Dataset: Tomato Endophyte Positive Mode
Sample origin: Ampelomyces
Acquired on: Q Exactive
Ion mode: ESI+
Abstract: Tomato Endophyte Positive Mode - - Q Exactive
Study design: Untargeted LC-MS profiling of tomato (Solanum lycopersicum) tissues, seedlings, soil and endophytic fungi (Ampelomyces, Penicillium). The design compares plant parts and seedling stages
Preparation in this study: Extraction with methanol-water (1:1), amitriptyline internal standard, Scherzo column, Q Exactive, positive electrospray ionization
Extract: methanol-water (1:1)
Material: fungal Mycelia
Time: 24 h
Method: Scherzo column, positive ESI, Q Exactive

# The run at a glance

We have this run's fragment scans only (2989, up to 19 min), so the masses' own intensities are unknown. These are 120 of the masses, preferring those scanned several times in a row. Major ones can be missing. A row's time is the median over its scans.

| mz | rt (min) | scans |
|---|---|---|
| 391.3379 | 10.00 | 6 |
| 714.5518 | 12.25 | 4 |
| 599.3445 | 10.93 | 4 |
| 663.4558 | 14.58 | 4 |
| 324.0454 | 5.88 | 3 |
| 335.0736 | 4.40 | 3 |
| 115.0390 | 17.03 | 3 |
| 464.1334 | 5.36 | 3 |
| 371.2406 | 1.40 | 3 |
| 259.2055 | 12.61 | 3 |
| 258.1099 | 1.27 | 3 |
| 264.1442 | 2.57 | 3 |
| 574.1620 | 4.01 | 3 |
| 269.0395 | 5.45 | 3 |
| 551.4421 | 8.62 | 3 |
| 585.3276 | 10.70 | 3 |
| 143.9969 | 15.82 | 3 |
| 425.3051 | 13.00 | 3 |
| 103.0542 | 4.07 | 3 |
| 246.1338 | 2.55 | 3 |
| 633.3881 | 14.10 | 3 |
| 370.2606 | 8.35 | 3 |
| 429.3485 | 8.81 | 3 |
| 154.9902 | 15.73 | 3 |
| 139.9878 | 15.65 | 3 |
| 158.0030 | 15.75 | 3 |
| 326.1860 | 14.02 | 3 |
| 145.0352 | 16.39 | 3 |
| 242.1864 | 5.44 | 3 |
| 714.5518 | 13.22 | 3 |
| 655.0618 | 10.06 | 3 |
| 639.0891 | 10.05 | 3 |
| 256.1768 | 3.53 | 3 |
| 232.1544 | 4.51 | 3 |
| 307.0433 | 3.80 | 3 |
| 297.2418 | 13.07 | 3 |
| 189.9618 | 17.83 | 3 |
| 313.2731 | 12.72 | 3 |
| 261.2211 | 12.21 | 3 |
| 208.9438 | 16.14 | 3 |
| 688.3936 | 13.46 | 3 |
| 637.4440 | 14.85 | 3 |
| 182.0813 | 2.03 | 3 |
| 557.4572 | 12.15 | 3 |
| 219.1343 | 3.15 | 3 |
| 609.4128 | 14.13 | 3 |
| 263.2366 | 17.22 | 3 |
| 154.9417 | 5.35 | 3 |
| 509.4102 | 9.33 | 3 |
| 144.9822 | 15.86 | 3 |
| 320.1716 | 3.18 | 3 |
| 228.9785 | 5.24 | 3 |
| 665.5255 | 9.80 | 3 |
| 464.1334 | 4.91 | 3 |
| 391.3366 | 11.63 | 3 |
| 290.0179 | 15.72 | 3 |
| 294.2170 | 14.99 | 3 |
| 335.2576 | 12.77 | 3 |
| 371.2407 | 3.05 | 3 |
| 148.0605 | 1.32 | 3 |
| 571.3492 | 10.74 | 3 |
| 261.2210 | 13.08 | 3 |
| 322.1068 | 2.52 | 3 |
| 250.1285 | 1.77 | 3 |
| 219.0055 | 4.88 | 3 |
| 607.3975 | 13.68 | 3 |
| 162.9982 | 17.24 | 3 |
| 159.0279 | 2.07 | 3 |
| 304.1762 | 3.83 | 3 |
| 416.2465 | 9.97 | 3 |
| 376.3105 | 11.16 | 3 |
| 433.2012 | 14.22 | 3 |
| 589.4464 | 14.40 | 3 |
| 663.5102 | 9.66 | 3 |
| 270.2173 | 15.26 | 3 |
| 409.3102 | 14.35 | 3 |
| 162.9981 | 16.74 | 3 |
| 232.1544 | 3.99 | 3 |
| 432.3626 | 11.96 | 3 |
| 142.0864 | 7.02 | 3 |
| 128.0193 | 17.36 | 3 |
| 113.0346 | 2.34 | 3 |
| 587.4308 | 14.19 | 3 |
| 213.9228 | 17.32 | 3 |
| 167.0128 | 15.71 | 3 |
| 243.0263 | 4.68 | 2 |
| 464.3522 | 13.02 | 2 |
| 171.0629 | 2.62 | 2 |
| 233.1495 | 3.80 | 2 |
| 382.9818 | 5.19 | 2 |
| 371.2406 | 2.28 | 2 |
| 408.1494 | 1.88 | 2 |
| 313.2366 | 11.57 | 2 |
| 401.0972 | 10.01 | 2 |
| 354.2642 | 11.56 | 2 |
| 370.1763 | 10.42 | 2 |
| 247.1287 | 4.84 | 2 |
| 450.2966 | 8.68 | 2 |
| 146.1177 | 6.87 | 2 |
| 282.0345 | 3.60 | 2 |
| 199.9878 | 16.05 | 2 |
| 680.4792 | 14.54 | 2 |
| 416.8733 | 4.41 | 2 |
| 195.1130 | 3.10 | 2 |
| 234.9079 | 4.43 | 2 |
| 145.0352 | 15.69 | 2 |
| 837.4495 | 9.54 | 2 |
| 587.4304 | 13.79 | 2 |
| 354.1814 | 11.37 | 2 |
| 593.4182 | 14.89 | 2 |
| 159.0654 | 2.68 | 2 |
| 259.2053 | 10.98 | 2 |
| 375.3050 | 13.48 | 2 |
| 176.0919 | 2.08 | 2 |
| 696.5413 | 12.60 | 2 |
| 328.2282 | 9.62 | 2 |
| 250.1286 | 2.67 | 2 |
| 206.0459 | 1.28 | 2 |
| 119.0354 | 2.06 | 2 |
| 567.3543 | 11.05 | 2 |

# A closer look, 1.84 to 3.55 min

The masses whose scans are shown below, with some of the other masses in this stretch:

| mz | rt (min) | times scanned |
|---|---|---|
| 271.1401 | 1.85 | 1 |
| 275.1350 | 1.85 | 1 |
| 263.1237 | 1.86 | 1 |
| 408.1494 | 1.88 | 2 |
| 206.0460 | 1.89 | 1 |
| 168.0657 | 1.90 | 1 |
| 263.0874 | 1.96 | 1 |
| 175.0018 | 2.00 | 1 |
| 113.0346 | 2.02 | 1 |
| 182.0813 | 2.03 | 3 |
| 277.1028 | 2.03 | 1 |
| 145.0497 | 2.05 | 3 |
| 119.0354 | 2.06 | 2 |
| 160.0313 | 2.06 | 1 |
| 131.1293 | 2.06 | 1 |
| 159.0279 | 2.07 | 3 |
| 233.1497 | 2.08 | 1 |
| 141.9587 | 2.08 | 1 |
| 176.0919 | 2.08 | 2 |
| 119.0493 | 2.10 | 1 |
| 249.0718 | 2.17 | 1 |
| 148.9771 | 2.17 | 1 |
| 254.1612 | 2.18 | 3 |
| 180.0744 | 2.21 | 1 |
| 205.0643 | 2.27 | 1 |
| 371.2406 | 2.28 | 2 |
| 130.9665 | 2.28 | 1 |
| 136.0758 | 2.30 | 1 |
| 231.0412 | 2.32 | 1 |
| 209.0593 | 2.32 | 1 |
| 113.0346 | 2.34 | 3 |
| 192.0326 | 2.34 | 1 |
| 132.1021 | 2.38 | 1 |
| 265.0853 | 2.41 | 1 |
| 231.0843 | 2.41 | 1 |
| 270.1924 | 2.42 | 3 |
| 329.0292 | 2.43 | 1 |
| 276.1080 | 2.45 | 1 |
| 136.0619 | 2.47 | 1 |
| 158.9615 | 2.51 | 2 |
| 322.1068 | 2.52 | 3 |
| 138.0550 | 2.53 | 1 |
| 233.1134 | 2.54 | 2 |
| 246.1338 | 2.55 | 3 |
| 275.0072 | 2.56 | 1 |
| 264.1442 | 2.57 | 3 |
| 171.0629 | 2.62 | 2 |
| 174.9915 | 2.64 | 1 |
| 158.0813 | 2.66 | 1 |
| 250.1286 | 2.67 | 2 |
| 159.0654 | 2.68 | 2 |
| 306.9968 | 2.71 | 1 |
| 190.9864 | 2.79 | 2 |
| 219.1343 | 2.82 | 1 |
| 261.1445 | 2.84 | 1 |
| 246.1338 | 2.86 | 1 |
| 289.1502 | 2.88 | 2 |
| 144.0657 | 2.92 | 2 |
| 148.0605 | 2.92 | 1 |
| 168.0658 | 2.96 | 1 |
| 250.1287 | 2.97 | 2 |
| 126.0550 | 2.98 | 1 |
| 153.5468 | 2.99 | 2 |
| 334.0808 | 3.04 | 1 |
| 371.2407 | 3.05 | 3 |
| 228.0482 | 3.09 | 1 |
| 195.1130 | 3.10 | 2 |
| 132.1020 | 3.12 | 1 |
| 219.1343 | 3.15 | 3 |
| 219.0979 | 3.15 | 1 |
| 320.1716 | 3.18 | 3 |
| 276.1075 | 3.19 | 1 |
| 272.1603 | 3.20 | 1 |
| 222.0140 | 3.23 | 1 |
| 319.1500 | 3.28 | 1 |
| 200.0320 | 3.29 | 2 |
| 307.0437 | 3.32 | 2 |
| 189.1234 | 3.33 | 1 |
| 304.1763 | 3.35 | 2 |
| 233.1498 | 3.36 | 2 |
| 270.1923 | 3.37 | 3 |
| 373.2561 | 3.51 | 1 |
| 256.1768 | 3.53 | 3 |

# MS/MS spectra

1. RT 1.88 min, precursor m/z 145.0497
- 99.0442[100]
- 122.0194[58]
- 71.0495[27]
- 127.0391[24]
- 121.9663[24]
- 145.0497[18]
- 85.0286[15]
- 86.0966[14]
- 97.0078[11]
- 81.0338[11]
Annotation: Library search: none. No confident formula. Neutral losses: H2O to 127.0391, CH2O2 to 99.0442, C2H4O2 to 85.0286, C2H2O3 to 71.0495. Low-mass fragments fit 127.0391 C6H7O3+, 99.0442 C5H7O2+, 85.0286 C4H5O2+, 81.0338 C5H5O+, 71.0495 C4H7O+.

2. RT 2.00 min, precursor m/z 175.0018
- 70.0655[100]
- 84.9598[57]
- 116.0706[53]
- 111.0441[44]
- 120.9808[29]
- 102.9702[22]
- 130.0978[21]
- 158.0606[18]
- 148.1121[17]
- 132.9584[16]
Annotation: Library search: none. No confident formula.

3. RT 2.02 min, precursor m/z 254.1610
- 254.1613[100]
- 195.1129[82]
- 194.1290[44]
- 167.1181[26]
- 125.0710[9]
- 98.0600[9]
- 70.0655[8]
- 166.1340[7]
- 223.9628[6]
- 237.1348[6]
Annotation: Tentatively Verpacamide A, NC(N)=NCCCC1NC(=O)C2CCCN2C1=O or a related isomer (C11H19N5O2, [M+H]+). Estimated probability 0.59. Likely class: Carboxylic acids and derivatives.

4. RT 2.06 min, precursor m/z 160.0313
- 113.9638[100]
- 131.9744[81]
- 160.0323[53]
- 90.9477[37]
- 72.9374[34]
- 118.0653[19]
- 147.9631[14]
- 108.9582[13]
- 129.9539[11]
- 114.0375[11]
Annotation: Likely inorganic or metal-containing ion. Estimated probability 0.80.

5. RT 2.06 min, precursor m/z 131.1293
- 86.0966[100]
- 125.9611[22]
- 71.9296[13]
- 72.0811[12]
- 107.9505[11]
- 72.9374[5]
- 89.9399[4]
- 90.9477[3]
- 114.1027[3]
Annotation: Ion formula C5H15N4+; adduct and structure open.

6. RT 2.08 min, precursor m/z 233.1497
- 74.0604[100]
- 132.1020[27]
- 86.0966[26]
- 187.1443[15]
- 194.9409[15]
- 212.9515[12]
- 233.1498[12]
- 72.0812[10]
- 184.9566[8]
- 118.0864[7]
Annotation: Ion C10H21N2O4+, likely [M+H]+ of C10H20N2O4; structure open. Estimated probability 0.94. Likely class: Carboxylic acids and derivatives.

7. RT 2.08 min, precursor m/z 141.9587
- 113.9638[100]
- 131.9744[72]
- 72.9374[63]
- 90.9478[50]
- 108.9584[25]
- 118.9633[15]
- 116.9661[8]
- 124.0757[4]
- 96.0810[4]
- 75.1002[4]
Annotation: Likely inorganic or metal-containing ion. Estimated probability 0.80.

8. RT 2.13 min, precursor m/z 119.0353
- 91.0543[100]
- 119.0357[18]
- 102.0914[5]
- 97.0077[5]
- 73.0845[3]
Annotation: Ion formula C5H3N4+; adduct and structure open. Another ion of the same compound would help confirm this.

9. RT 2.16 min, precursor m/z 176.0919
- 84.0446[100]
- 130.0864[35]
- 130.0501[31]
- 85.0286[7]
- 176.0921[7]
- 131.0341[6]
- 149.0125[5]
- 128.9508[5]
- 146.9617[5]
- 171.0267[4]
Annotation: [M+H]+ of C7H13NO4, probably Poly(gamma-ethyl L-glutamate), CCOC(=O)CCC(N)C(=O)O. Estimated probability 0.76. Likely class: Carboxylic acids and derivatives.
Ranked candidates for C7H13NO4 [M+H]+: 0.76 Poly(gamma-ethyl L-glutamate), CCOC(=O)CCC(N)C(=O)O; 0.24 none of these

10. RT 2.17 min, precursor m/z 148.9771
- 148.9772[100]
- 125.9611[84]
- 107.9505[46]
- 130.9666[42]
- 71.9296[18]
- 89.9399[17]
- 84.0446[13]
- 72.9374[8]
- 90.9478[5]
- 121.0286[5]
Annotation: Likely iron adduct ion: FeC2H7NO3+. Estimated probability 0.97.

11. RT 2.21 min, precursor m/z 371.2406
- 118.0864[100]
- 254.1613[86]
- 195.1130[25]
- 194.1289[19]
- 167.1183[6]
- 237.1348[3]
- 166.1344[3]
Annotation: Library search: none. Formula candidates: C16H31N6O4+ 0.27. Low-mass fragments fit 167.1183 C9H15N2O+, 118.0864 C5H12NO2+.

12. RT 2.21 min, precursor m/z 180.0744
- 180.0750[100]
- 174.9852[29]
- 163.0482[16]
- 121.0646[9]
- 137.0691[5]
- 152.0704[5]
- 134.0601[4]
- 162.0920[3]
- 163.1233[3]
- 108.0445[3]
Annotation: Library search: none. No confident formula. Neutral losses: NH3 to 163.0482, HNCO to 137.0691.

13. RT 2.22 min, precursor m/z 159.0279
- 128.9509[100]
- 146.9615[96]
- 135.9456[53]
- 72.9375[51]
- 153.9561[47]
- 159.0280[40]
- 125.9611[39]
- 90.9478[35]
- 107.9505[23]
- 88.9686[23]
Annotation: Likely inorganic or metal-containing ion. Estimated probability 0.80.

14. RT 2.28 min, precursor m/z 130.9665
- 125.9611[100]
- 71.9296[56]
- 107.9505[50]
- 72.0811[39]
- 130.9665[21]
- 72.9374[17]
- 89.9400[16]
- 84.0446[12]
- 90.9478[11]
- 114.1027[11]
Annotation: Likely inorganic or metal-containing ion. Estimated probability 0.80.

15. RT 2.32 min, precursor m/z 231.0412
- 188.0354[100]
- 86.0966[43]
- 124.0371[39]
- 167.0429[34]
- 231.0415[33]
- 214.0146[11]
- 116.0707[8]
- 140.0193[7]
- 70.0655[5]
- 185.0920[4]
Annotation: Ion C6H12N2NaO4S+, likely [M+Na]+ of C6H12N2O4S; structure open. Estimated probability 0.98. Likely class: Carboxylic acids and derivatives.
Ranked candidates for C6H12N2O4S [M+Na]+: 0.14 CS(=O)CCC(NC(N)=O)C(=O)O (in silico); 0.86 none of these

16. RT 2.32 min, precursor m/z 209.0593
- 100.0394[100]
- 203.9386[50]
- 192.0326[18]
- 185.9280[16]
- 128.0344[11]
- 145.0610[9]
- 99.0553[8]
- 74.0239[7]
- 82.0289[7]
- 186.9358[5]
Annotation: Comes out with scan 15, and the two masses fit one molecule, C6H12N2O4S, as [M+Na]+ there and [M+H]+ here. That would make the ion C6H13N2O4S+.

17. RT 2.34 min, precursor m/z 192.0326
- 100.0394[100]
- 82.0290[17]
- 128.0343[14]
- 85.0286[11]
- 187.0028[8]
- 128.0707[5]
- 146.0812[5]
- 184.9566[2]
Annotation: Ion formula C6H10NO4S+; adduct and structure open. Estimated probability 0.98.

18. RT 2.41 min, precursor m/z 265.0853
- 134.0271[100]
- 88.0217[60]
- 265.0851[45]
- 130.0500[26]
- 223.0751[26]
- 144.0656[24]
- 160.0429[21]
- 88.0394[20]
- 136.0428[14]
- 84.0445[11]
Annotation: Ion C9H17N2O5S+, likely [M+H]+ of C9H16N2O5S; structure open. Estimated probability 1.00. Likely class: Carboxylic acids and derivatives.

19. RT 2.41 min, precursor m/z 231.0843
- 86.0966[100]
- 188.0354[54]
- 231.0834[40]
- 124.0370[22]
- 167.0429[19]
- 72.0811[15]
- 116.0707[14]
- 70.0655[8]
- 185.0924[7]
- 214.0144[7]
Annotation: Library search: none. No confident formula. Low-mass fragments fit 72.0811 C4H10N+, 70.0655 C4H8N+.

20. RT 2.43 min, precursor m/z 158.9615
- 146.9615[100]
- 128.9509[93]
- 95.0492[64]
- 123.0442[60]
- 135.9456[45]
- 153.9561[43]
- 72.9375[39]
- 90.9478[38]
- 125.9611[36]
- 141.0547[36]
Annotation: Likely salt cluster ion. Estimated probability 0.95.

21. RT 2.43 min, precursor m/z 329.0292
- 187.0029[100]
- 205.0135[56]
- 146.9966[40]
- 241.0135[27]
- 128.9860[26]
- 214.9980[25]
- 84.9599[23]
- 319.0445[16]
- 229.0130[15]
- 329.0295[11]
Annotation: Likely calcium adduct ion: CaC10H13N2O8+. Estimated probability 0.76.

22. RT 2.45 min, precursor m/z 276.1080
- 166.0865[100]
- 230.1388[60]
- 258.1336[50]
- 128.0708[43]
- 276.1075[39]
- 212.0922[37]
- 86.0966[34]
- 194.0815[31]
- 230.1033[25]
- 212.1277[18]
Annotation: Ion C11H18NO7+, likely [M+H]+ of C11H17NO7; structure open. Estimated probability 0.78. Likely class: Carboxylic acids and derivatives.
Ranked candidates for C11H17NO7 [M+H]+: 0.09 O=C(O)CCCC(C(=O)O)N1CC(O)CC1C(=O)O; 0.06 CC(=O)CCC(NC(CCC(=O)O)C(=O)O)C(=O)O (in silico); 0.85 none of these

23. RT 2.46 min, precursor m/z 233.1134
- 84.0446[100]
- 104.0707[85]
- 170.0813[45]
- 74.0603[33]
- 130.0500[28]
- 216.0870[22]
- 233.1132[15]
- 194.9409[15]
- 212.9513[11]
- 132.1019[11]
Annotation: Tentatively gamma-Glutamyl-2-aminobutyric acid, CCC(NC(=O)CCC(N)C(=O)O)C(=O)O (C9H16N2O5, [M+H]+). Estimated probability 0.52. Likely class: Carboxylic acids and derivatives.
Ranked candidates for C9H16N2O5 [M+H]+: 0.52 gamma-Glutamyl-2-aminobutyric acid, CCC(NC(=O)CCC(N)C(=O)O)C(=O)O; 0.03 CC(CNC(=O)CCC(N)C(=O)O)C(=O)O; 0.45 none of these

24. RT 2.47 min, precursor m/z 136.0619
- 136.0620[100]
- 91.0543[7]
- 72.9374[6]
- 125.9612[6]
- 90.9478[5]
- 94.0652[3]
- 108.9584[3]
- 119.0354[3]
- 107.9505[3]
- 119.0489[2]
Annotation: Tentative composition C5H6N5+.

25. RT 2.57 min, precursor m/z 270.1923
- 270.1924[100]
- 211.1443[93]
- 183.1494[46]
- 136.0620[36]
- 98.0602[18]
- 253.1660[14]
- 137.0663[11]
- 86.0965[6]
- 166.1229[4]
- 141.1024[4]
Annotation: Tentatively cyclo(L-Leu-Arg), CC(C)CC1NC(=O)C(CCCNC(=N)N)NC1=O or a related isomer (C12H23N5O2, [M+H]+). Estimated probability 0.52. Likely class: Carboxylic acids and derivatives.
Ranked candidates for C12H23N5O2 [M+H]+: 0.25 cyclo(L-Leu-Arg), CC(C)CC1NC(=O)C(CCCNC(=N)N)NC1=O; 0.07 CCC(C)C1NC(=O)C(CCCNC(=N)N)NC1=O (in silico); 0.68 none of these

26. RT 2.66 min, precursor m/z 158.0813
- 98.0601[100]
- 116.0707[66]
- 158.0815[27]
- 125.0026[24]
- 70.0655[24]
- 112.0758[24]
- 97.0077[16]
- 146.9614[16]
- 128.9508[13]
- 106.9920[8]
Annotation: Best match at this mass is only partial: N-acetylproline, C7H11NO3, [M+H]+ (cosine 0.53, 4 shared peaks). Formula candidates: C7H12NO3+ 0.92. Top candidate: [M+H]+ of C7H11NO3. Neutral losses: C2H2O to 116.0707, CH2O2 to 112.0758, C2H4O2 to 98.0601. Low-mass fragments fit 116.0707 C5H10NO2+, 112.0758 C6H10NO+, 98.0601 C5H8NO+, 70.0655 C4H8N+.

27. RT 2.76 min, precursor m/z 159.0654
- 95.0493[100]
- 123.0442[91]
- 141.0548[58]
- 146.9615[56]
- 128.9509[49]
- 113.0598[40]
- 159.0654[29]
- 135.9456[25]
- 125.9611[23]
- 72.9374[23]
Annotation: Ion C7H11O4+, likely [M+H]+ of C7H10O4; structure open. Estimated probability 0.94.

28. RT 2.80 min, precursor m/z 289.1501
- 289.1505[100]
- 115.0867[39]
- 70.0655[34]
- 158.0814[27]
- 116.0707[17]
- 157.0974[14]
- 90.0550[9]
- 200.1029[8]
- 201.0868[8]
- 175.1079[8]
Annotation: Ion C11H21N4O5+, likely [M+H]+ of C11H20N4O5; structure open. Estimated probability 0.92. Likely class: Carboxylic acids and derivatives.

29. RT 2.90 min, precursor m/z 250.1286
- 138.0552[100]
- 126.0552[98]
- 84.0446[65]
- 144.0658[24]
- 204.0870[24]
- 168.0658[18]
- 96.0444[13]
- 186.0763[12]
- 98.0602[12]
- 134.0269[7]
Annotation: Ion C10H20NO6+, likely [M+H]+ of C10H19NO6; structure open. Estimated probability 0.99. Likely class: Organooxygen compounds.
Ranked candidates for C10H19NO6 [M+H]+: 0.54 CCOC1OC(CO)C(O)C(O)C1NC(C)=O; 0.46 none of these

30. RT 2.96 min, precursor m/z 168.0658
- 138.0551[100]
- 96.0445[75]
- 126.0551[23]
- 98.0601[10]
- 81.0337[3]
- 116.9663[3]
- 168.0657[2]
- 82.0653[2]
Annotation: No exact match. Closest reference: N-acetylglucosamine, CC(=O)NC1C(O)OC(CO)C(O)C1O ([M+H-2H2O]+ 186.0761), shifted by -18.0106 (-H2O). 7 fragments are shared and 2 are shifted. Ion formula C8H10NO3+. The formula is firmer than the structure.

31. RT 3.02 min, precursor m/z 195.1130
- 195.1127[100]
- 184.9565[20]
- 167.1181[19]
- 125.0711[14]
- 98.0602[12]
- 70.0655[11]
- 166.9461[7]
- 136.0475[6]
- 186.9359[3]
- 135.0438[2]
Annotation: Ion formula C10H15N2O2+; adduct and structure open. Estimated probability 0.91. Likely class: Carboxylic acids and derivatives.

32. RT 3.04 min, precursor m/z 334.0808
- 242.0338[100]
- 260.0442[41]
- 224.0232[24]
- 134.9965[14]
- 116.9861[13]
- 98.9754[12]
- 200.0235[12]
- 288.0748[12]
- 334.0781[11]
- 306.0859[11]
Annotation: Likely metal adduct ion. Estimated probability 0.70.

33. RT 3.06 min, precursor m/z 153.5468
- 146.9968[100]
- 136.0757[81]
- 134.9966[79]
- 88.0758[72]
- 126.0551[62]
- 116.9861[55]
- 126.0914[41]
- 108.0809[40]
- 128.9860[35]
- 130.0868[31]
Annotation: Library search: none. No confident formula.

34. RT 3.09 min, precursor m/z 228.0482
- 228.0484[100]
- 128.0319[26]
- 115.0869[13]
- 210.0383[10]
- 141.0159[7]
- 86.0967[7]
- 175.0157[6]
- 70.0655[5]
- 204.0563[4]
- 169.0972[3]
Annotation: Tentative composition C7H11NNaO6+. Estimated probability 0.74.
Ranked candidates for C7H11NO6 [M+Na]+: 0.06 Succinylserine, O=C(O)CCC(=O)NC(CO)C(=O)O; 0.05 O-succinyl-serine, NC(COC(=O)CCC(=O)O)C(=O)O; 0.89 none of these

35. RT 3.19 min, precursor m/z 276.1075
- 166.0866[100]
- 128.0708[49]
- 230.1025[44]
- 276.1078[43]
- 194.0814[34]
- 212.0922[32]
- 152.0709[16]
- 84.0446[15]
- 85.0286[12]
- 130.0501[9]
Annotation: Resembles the [M+H]+ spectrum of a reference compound (O=C(O)CCCC(NC(CCC(=O)O)C(=O)O)C(=O)O, m/z 292.1027); the precursor differs by -O. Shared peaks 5, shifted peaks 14. Ion C11H18NO7+, neutral C11H17NO7. The scaffold is a hypothesis.

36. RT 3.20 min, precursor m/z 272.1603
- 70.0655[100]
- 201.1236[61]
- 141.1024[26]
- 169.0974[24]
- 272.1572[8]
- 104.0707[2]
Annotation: Ion C12H22N3O4+, likely [M+H]+ of C12H21N3O4; structure open. Estimated probability 1.00.

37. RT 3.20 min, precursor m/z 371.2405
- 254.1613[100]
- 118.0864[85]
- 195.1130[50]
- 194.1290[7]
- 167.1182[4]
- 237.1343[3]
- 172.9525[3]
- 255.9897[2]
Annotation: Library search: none. No confident formula. Low-mass fragments fit 118.0864 C5H12NO2+.

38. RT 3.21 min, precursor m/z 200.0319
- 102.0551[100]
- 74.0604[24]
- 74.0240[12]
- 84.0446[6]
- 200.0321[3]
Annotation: [M+H]+ of C4H10NO6P, probably o-phosphohomoserine, NC(CCOP(=O)(O)O)C(=O)O. Estimated probability 0.75. Likely class: Carboxylic acids and derivatives.
Ranked candidates for C4H10NO6P [M+H]+: 0.75 o-phosphohomoserine, NC(CCOP(=O)(O)O)C(=O)O; 0.04 phosphono (2S)-2-amino-4-hydroxybutanoate, NC(CCO)C(=O)OP(=O)(O)O; 0.21 none of these

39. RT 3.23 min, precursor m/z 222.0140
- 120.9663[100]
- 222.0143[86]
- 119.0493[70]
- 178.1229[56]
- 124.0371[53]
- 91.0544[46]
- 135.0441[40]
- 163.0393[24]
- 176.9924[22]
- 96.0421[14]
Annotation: Appears at about the same time as scan 38, and the two masses fit one molecule, C4H10NO6P, as [M+H]+ there and [M+Na]+ here. So this ion is probably C4H10NNaO6P+.

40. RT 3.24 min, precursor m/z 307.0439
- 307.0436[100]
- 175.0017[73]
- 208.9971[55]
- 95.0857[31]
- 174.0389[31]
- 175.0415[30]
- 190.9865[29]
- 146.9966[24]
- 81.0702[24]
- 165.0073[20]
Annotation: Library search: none. No confident formula. Neutral losses: C5H8O4 to 175.0017. Low-mass fragments fit 95.0857 C7H11+, 81.0702 C6H9+.

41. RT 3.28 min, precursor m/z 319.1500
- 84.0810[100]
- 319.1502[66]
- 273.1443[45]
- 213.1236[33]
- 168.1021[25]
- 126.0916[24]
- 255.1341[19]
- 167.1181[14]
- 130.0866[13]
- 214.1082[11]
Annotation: Ion C13H23N2O7+, likely [M+H]+ of C13H22N2O7; structure open. Estimated probability 0.98. Likely class: Carboxylic acids and derivatives.
Ranked candidates for C13H22N2O7 [M+H]+: 0.20 CC(=O)NC(CCCCNC(CCC(=O)O)C(=O)O)C(=O)O (in silico); 0.04 CC(=O)NCCCCC(NC(CCC(=O)O)C(=O)O)C(=O)O (in silico); 0.76 none of these

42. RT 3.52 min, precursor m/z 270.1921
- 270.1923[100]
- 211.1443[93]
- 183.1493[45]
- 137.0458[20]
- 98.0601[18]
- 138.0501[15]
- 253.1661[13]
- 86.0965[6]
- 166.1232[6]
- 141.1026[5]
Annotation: Tentatively cyclo(L-Leu-Arg), CC(C)CC1NC(=O)C(CCCNC(=N)N)NC1=O or a related isomer (C12H23N5O2, [M+H]+). Estimated probability 0.52. Likely class: Carboxylic acids and derivatives.
Ranked candidates for C12H23N5O2 [M+H]+: 0.26 cyclo(L-Leu-Arg), CC(C)CC1NC(=O)C(CCCNC(=N)N)NC1=O; 0.07 CCC(C)C1NC(=O)C(CCCNC(=N)N)NC1=O (in silico); 0.67 none of these

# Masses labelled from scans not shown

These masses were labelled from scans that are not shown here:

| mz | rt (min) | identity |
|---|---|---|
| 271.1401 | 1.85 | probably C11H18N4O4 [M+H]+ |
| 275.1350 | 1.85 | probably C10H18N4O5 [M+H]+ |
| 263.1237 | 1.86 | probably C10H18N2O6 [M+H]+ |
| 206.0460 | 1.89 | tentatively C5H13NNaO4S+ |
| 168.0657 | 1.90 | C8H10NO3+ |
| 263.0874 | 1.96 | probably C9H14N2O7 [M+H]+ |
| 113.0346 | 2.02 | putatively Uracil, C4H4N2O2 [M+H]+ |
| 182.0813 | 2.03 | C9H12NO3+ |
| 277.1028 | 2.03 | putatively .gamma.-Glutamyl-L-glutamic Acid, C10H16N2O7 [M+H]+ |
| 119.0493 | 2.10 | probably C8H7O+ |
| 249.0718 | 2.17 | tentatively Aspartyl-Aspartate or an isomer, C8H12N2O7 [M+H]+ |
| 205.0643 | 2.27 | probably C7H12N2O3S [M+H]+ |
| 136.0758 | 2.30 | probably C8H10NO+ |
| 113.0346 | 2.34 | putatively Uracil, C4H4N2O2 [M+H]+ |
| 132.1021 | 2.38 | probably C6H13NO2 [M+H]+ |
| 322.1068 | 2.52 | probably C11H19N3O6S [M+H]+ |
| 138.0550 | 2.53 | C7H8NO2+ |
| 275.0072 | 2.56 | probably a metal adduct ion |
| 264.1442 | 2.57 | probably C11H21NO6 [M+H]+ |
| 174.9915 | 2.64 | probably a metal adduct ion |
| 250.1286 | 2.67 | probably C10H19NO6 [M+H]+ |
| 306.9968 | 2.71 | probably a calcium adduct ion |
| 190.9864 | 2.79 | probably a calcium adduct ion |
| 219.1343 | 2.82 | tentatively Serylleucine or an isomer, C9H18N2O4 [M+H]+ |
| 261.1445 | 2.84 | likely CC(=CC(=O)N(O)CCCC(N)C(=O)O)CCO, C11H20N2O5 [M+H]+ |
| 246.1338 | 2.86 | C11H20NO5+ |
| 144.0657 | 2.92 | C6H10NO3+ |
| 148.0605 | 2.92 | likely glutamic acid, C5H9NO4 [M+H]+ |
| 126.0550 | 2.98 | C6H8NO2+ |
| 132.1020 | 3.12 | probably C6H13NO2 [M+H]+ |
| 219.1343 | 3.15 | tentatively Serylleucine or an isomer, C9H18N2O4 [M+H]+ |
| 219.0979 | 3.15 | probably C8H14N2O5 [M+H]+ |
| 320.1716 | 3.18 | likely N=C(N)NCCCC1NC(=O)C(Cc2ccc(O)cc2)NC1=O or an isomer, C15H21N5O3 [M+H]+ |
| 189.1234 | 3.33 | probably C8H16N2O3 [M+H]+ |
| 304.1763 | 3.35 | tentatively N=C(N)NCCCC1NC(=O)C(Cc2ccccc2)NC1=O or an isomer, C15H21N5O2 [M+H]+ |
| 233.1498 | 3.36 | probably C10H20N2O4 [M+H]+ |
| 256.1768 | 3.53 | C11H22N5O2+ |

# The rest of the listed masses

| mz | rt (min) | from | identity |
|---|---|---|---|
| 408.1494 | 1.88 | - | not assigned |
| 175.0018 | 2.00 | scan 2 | not assigned |
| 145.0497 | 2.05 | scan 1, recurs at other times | not assigned (perhaps background, or a peak's tail) |
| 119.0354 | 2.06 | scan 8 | probably C5H3N4+ |
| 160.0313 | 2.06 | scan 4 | probably an inorganic or metal-containing ion |
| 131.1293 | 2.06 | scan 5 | probably C5H15N4+ |
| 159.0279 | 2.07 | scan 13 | probably an inorganic or metal-containing ion |
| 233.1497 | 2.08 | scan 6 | probably C10H20N2O4 [M+H]+ |
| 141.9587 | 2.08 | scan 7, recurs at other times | probably an inorganic or metal-containing ion (perhaps background, or a peak's tail) |
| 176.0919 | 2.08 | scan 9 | likely Poly(gamma-ethyl L-glutamate), C7H13NO4 [M+H]+ |
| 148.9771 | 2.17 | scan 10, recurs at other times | probably an iron adduct ion (perhaps background, or a peak's tail) |
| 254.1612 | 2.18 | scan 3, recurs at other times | tentatively Verpacamide A or an isomer, C11H19N5O2 [M+H]+ (perhaps background, or a peak's tail) |
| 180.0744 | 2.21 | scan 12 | not assigned |
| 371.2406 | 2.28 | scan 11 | not assigned |
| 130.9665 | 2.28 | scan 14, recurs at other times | probably an inorganic or metal-containing ion (perhaps background, or a peak's tail) |
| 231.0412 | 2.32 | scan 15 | probably C6H12N2O4S [M+Na]+ |
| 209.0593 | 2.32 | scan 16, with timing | probably [M+H]+ of the molecule that gives 231.0412 (C6H12N2O4S) |
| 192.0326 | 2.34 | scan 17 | C6H10NO4S+ |
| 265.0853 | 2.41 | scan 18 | probably C9H16N2O5S [M+H]+ |
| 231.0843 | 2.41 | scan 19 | not assigned |
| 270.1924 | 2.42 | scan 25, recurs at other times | tentatively cyclo(L-Leu-Arg) or an isomer, C12H23N5O2 [M+H]+ (perhaps background, or a peak's tail) |
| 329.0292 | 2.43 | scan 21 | probably a calcium adduct ion |
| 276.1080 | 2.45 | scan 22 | probably C11H17NO7 [M+H]+ |
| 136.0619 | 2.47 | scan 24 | tentatively C5H6N5+ |
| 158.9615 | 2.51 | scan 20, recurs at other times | probably a salt cluster ion (perhaps background, or a peak's tail) |
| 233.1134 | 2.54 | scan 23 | tentatively gamma-Glutamyl-2-aminobutyric acid, C9H16N2O5 [M+H]+ |
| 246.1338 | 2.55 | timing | probably [M+H-H2O]+ of the molecule that gives 264.1442 (C11H21NO6) |
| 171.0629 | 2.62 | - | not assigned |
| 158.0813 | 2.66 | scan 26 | not assigned |
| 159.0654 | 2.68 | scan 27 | probably C7H10O4 [M+H]+ |
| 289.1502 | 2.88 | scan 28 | probably C11H20N4O5 [M+H]+ |
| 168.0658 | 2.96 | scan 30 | C8H10NO3+ |
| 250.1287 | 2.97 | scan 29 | probably C10H19NO6 [M+H]+ |
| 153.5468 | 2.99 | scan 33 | not assigned |
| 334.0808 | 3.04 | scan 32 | probably a metal adduct ion |
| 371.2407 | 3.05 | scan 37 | not assigned |
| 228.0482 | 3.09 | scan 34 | tentatively C7H11NNaO6+ |
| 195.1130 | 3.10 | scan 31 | C10H15N2O2+ |
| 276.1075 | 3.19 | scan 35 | probably C11H17NO7 [M+H]+ |
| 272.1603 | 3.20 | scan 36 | probably C12H21N3O4 [M+H]+ |
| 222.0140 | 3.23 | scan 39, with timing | probably [M+Na]+ of the molecule that gives 200.0320 (likely o-phosphohomoserine) |
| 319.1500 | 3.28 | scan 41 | probably C13H22N2O7 [M+H]+ |
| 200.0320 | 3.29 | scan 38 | likely o-phosphohomoserine, C4H10NO6P [M+H]+ |
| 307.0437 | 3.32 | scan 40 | not assigned |
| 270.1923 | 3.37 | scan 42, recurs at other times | tentatively cyclo(L-Leu-Arg) or an isomer, C12H23N5O2 [M+H]+ (perhaps background, or a peak's tail) |
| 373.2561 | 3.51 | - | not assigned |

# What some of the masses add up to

- At 2.32 min, 2 masses probably come from one molecule, C6H12N2O4S: 231.0412 [M+Na]+ and 209.0593 [M+H]+.
- At 2.57 min, 2 masses probably come from one molecule, C11H21NO6: 264.1442 [M+H]+ and 246.1338 [M+H-H2O]+.
- At 3.29 min, 2 masses probably come from one molecule, likely o-phosphohomoserine (C4H10NO6P): 200.0320 [M+H]+ and 222.0140 [M+Na]+.